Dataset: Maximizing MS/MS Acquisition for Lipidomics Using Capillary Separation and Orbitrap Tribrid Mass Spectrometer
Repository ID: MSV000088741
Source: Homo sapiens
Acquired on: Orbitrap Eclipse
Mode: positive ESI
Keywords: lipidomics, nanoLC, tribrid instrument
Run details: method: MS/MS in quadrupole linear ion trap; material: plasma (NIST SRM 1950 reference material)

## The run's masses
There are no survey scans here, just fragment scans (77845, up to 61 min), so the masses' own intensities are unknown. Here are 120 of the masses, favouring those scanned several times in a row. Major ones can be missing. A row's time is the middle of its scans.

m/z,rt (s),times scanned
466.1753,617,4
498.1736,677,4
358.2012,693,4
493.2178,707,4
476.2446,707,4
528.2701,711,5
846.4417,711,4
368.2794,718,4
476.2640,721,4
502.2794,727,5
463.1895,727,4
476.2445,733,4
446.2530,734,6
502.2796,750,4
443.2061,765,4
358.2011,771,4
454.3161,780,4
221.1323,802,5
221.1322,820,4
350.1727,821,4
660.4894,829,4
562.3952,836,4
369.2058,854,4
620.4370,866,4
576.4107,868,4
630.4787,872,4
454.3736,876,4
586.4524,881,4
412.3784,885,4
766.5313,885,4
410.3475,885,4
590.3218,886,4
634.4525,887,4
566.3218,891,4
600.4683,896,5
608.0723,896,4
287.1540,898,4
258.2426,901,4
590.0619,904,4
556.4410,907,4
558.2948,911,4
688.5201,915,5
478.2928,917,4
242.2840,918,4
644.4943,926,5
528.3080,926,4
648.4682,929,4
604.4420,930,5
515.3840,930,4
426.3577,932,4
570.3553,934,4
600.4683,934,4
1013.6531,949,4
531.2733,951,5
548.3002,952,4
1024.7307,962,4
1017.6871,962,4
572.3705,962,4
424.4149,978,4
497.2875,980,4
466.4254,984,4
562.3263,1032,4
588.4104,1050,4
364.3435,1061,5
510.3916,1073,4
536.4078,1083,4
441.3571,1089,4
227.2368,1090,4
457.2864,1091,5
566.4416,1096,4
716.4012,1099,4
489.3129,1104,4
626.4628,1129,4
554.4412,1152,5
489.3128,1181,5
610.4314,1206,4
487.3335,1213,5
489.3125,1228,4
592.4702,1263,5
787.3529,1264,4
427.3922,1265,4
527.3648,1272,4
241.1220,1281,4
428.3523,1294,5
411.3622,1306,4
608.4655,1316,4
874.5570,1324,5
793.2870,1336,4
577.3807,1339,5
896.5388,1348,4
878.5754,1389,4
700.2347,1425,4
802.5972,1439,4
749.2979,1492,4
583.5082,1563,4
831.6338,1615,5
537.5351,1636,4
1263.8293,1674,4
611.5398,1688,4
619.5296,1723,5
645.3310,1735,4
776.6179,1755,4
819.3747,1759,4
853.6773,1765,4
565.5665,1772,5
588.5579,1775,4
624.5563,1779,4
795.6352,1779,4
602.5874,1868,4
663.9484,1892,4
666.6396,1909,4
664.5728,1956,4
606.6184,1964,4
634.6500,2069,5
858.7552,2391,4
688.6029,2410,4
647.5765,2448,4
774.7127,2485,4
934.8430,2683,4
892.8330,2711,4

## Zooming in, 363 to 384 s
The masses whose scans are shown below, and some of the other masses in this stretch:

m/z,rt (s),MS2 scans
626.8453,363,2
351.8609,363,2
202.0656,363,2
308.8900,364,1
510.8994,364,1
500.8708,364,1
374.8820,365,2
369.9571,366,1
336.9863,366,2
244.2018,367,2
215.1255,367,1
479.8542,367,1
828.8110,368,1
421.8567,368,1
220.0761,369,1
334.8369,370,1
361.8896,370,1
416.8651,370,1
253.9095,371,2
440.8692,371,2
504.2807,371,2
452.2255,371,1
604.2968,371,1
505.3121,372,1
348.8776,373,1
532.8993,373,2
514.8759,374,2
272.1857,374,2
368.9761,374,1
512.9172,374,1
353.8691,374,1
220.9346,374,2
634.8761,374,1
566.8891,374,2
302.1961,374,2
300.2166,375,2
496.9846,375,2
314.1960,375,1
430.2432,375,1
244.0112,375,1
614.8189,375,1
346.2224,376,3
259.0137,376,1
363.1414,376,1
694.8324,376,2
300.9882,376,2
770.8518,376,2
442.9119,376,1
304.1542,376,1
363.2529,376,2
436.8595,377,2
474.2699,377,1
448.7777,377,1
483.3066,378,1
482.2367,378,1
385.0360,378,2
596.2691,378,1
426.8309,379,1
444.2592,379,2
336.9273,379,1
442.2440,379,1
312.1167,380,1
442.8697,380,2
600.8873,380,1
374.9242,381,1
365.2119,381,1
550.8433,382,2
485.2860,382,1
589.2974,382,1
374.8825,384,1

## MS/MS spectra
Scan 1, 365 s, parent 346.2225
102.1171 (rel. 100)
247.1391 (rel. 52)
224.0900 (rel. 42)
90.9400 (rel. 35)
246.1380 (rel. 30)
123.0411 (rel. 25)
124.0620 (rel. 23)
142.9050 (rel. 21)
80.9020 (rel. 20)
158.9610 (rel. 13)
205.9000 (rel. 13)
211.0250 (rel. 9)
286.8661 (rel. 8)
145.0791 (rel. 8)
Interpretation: Ion formula probably C17H32NO6+. This ion alone may not settle the call. Much of the strong signal is not assigned to this ion.

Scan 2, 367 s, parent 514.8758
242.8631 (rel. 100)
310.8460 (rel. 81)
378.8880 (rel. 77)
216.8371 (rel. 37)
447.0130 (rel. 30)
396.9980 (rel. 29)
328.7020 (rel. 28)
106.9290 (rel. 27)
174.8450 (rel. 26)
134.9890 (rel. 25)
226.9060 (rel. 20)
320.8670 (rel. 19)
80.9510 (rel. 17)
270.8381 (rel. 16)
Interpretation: Likely inorganic or metal-containing ion. Confidence 0.65.

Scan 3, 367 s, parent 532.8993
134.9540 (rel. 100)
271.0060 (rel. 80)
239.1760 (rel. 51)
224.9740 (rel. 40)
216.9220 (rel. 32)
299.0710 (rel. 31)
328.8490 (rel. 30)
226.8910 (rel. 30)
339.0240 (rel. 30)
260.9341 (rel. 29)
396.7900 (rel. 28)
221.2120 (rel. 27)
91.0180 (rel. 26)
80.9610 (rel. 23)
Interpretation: Likely inorganic or metal-containing ion. Confidence 0.65.

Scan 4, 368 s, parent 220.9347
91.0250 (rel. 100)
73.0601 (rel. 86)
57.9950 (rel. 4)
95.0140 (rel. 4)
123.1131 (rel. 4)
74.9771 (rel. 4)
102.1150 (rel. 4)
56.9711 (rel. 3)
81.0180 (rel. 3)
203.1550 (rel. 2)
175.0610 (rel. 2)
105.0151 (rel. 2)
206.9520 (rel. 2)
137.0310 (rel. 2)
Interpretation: Likely siloxane background ion. A better scan would help confirm this. Confidence 0.93.

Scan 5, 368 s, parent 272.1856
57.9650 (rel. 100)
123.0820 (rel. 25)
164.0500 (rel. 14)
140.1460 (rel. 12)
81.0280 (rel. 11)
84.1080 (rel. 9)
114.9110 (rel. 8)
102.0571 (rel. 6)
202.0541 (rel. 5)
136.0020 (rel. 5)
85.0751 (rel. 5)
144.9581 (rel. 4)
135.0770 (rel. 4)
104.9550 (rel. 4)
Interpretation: Ion formula probably C14H26NO4+. Much of the strong signal is not assigned to this ion.

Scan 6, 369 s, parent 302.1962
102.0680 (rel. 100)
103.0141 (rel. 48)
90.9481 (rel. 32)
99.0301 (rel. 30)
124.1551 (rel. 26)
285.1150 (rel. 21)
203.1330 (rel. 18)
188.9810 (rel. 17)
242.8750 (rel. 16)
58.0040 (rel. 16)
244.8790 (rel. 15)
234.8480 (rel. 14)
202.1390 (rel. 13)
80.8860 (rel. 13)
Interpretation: Ion formula probably C15H28NO5+. Much of the strong signal is not assigned to this ion.

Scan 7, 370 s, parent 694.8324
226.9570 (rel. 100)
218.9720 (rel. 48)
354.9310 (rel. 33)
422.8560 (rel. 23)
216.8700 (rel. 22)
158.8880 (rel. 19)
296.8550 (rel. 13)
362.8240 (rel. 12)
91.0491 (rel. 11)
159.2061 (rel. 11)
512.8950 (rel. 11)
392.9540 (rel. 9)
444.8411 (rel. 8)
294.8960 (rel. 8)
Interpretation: Likely inorganic or metal-containing ion. Confidence 0.65.

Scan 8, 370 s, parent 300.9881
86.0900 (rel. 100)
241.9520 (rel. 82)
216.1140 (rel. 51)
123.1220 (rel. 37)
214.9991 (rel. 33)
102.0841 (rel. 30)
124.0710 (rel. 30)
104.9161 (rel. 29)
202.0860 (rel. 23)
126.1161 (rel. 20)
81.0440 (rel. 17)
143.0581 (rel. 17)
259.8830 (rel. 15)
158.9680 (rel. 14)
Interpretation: No annotation.

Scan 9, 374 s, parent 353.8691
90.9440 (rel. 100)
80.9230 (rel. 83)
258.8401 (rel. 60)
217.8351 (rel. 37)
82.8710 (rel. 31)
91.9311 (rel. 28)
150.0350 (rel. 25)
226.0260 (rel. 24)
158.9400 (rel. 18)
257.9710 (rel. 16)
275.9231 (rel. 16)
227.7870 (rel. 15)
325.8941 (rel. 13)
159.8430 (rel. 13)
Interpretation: Likely inorganic or metal-containing ion. Confidence 0.65.

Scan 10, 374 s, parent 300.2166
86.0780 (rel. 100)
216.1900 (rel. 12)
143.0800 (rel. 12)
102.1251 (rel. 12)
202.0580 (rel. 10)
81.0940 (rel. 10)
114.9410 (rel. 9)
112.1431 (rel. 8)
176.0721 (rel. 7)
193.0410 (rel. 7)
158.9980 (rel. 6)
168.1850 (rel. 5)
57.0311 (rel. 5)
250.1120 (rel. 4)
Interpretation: Ion formula probably C16H30NO4+. A better scan would help confirm this. Much of the strong signal is not assigned to this ion.

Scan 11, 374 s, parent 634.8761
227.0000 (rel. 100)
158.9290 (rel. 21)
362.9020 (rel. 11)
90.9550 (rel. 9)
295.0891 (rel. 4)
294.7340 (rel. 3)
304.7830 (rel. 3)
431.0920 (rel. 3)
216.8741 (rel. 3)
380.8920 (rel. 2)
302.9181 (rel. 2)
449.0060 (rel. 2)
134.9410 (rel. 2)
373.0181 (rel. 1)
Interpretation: Likely salt cluster ion. Confidence 0.65.

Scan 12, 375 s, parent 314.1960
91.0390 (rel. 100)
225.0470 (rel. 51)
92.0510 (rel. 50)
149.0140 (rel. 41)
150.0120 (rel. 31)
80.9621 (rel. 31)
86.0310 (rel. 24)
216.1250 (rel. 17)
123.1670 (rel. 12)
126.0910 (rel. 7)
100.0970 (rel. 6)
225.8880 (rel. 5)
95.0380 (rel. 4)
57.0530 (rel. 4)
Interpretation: Ion formula probably C16H28NO5+. Much of the strong signal is not assigned to this ion.

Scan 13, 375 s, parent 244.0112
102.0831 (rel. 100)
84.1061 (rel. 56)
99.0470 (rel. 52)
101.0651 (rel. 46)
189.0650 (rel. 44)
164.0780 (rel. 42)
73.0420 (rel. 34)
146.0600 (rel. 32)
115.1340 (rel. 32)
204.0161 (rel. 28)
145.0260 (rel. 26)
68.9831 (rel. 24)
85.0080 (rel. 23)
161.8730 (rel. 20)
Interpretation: No confident match or formula.

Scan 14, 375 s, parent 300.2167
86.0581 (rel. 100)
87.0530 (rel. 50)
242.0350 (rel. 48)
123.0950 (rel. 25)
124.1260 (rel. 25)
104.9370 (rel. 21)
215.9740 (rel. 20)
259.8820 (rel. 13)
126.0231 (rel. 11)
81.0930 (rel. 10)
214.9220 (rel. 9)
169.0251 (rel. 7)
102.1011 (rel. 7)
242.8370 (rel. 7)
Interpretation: Ion formula probably C16H30NO4+. A better scan would help confirm this.

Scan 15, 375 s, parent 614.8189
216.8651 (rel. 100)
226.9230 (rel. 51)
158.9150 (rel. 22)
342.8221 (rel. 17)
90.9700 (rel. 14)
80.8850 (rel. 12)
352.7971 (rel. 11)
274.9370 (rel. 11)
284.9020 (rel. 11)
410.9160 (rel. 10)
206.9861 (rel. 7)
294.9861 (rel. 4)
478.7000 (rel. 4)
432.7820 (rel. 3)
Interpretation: Likely inorganic or metal-containing ion. Confidence 0.65.

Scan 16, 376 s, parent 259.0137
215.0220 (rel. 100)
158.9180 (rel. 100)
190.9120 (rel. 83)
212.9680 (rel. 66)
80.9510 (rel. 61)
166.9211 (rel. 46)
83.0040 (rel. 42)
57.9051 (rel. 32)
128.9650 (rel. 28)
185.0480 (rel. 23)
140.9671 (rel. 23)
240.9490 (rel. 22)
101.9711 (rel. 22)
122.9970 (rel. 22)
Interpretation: Likely inorganic or metal-containing ion. Confidence 0.65.

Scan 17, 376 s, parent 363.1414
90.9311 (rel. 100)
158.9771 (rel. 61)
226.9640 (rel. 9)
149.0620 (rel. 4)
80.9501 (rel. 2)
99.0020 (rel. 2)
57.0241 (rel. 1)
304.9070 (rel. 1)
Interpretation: Ion formula probably C17H24NaO7+. This ion alone may not settle the call. Much of the strong signal is not assigned to this ion.

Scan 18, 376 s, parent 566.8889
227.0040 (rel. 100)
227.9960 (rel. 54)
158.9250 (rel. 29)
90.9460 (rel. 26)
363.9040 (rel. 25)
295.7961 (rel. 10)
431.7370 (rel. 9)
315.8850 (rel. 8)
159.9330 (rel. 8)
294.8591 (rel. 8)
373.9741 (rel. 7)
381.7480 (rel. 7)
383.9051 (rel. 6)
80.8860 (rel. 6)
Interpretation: Likely salt cluster ion. Confidence 0.65.

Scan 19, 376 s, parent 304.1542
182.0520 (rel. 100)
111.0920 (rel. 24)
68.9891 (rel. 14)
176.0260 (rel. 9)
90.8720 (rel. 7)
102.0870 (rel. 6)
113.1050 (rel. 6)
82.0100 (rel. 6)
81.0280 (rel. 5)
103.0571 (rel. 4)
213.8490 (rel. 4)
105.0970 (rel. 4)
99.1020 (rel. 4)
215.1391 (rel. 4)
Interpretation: Ion formula probably C17H22NO4+. A better scan would help confirm this. Much of the strong signal is not assigned to this ion.

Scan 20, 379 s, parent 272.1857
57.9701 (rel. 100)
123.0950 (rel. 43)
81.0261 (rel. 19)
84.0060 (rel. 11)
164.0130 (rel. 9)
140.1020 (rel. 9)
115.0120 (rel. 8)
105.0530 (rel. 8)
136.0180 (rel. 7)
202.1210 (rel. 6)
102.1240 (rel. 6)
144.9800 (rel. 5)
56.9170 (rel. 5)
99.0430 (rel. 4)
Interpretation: Ion formula probably C14H26NO4+. A better scan would help confirm this. Much of the strong signal is not assigned to this ion.

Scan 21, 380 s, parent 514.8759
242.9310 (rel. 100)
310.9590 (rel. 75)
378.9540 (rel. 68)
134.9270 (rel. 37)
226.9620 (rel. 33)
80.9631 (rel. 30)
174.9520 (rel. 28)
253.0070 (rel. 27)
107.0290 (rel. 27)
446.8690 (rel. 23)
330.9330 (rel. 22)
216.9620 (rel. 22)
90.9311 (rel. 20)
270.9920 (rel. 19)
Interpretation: Likely inorganic or metal-containing ion. Confidence 0.65.

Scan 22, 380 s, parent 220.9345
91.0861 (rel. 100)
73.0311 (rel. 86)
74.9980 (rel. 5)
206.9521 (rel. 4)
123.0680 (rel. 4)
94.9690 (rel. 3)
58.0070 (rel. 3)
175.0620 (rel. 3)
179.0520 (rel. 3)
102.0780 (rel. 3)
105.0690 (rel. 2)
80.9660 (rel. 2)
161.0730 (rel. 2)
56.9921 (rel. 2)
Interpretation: Likely siloxane background ion. A better scan would help confirm this. Confidence 0.93.

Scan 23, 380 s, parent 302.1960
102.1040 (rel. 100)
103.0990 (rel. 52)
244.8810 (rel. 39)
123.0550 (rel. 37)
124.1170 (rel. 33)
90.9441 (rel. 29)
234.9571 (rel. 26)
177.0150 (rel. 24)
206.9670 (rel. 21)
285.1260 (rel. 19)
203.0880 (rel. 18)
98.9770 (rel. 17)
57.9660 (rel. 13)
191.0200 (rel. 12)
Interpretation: Ion formula probably C15H28NO5+. Much of the strong signal is not assigned to this ion.

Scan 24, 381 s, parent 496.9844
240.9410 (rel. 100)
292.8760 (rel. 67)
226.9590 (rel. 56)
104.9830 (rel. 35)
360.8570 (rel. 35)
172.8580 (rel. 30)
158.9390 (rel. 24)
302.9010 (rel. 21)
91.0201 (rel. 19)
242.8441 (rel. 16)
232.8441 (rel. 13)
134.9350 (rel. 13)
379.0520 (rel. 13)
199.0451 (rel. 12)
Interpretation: Likely inorganic or metal-containing ion. Confidence 0.65.

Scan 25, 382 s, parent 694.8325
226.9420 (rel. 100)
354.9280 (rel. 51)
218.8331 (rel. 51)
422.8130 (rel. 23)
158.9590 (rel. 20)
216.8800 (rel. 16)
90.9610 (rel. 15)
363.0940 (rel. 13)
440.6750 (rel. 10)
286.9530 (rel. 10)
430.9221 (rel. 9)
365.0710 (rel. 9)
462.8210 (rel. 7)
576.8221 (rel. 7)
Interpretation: Likely inorganic or metal-containing ion. Confidence 0.65.

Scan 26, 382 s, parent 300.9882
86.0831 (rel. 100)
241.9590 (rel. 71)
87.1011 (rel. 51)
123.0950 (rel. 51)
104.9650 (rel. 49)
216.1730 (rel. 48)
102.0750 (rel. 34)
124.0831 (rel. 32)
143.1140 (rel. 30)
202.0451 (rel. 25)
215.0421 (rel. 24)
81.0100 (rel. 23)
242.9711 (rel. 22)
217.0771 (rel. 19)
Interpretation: Not annotated.

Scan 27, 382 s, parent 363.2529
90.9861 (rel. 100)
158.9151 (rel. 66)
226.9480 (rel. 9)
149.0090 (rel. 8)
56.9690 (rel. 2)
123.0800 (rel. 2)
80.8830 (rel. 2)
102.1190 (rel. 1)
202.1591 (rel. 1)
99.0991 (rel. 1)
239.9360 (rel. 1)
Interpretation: Ion formula probably C22H35O4+. Much of the strong signal is not assigned to this ion.

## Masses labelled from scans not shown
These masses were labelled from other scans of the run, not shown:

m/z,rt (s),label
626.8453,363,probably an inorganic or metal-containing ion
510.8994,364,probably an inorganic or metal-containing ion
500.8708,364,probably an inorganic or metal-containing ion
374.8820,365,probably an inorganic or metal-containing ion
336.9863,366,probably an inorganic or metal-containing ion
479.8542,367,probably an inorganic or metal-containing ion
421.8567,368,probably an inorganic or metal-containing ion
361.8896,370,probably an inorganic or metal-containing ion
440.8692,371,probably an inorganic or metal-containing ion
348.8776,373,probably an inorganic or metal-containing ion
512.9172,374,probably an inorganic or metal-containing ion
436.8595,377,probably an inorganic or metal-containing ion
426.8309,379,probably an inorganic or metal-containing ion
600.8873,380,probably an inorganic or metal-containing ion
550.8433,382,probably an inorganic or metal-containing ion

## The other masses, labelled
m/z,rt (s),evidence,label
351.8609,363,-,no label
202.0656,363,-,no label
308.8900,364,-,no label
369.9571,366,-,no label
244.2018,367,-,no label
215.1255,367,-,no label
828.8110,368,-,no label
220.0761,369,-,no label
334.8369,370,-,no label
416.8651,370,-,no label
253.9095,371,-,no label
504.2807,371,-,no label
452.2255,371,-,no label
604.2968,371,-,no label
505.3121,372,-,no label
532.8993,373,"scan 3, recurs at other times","probably an inorganic or metal-containing ion (perhaps background, or a peak's tail)"
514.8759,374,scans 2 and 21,probably an inorganic or metal-containing ion
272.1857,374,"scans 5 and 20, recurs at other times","tentatively C14H26NO4+ (the spectrum may be mixed) (perhaps background, or a peak's tail)"
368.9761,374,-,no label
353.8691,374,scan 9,probably an inorganic or metal-containing ion
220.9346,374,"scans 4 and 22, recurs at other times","probably a siloxane background ion (perhaps background, or a peak's tail)"
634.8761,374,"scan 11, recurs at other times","probably a salt cluster ion (perhaps background, or a peak's tail)"
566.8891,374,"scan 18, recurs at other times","probably a salt cluster ion (perhaps background, or a peak's tail)"
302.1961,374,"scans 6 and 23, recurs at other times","tentatively C15H28NO5+ (the spectrum may be mixed) (perhaps background, or a peak's tail)"
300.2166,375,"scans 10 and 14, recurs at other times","tentatively C16H30NO4+ (the spectrum may be mixed) (perhaps background, or a peak's tail)"
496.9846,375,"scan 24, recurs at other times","probably an inorganic or metal-containing ion (perhaps background, or a peak's tail)"
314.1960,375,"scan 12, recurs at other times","tentatively C16H28NO5+ (the spectrum may be mixed) (perhaps background, or a peak's tail)"
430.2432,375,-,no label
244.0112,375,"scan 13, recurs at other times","no label (perhaps background, or a peak's tail)"
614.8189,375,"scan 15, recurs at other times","probably an inorganic or metal-containing ion (perhaps background, or a peak's tail)"
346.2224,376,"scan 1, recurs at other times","tentatively C17H32NO6+ (the spectrum may be mixed) (perhaps background, or a peak's tail)"
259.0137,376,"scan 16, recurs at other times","probably an inorganic or metal-containing ion (perhaps background, or a peak's tail)"
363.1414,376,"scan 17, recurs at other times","tentatively C17H24NaO7+ (the spectrum may be mixed) (perhaps background, or a peak's tail)"
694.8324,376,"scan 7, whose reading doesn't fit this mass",no label
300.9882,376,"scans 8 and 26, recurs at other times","no label (perhaps background, or a peak's tail)"
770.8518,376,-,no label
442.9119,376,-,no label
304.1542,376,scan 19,tentatively C17H22NO4+ (the spectrum may be mixed)
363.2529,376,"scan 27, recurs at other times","tentatively C22H35O4+ (the spectrum may be mixed) (perhaps background, or a peak's tail)"
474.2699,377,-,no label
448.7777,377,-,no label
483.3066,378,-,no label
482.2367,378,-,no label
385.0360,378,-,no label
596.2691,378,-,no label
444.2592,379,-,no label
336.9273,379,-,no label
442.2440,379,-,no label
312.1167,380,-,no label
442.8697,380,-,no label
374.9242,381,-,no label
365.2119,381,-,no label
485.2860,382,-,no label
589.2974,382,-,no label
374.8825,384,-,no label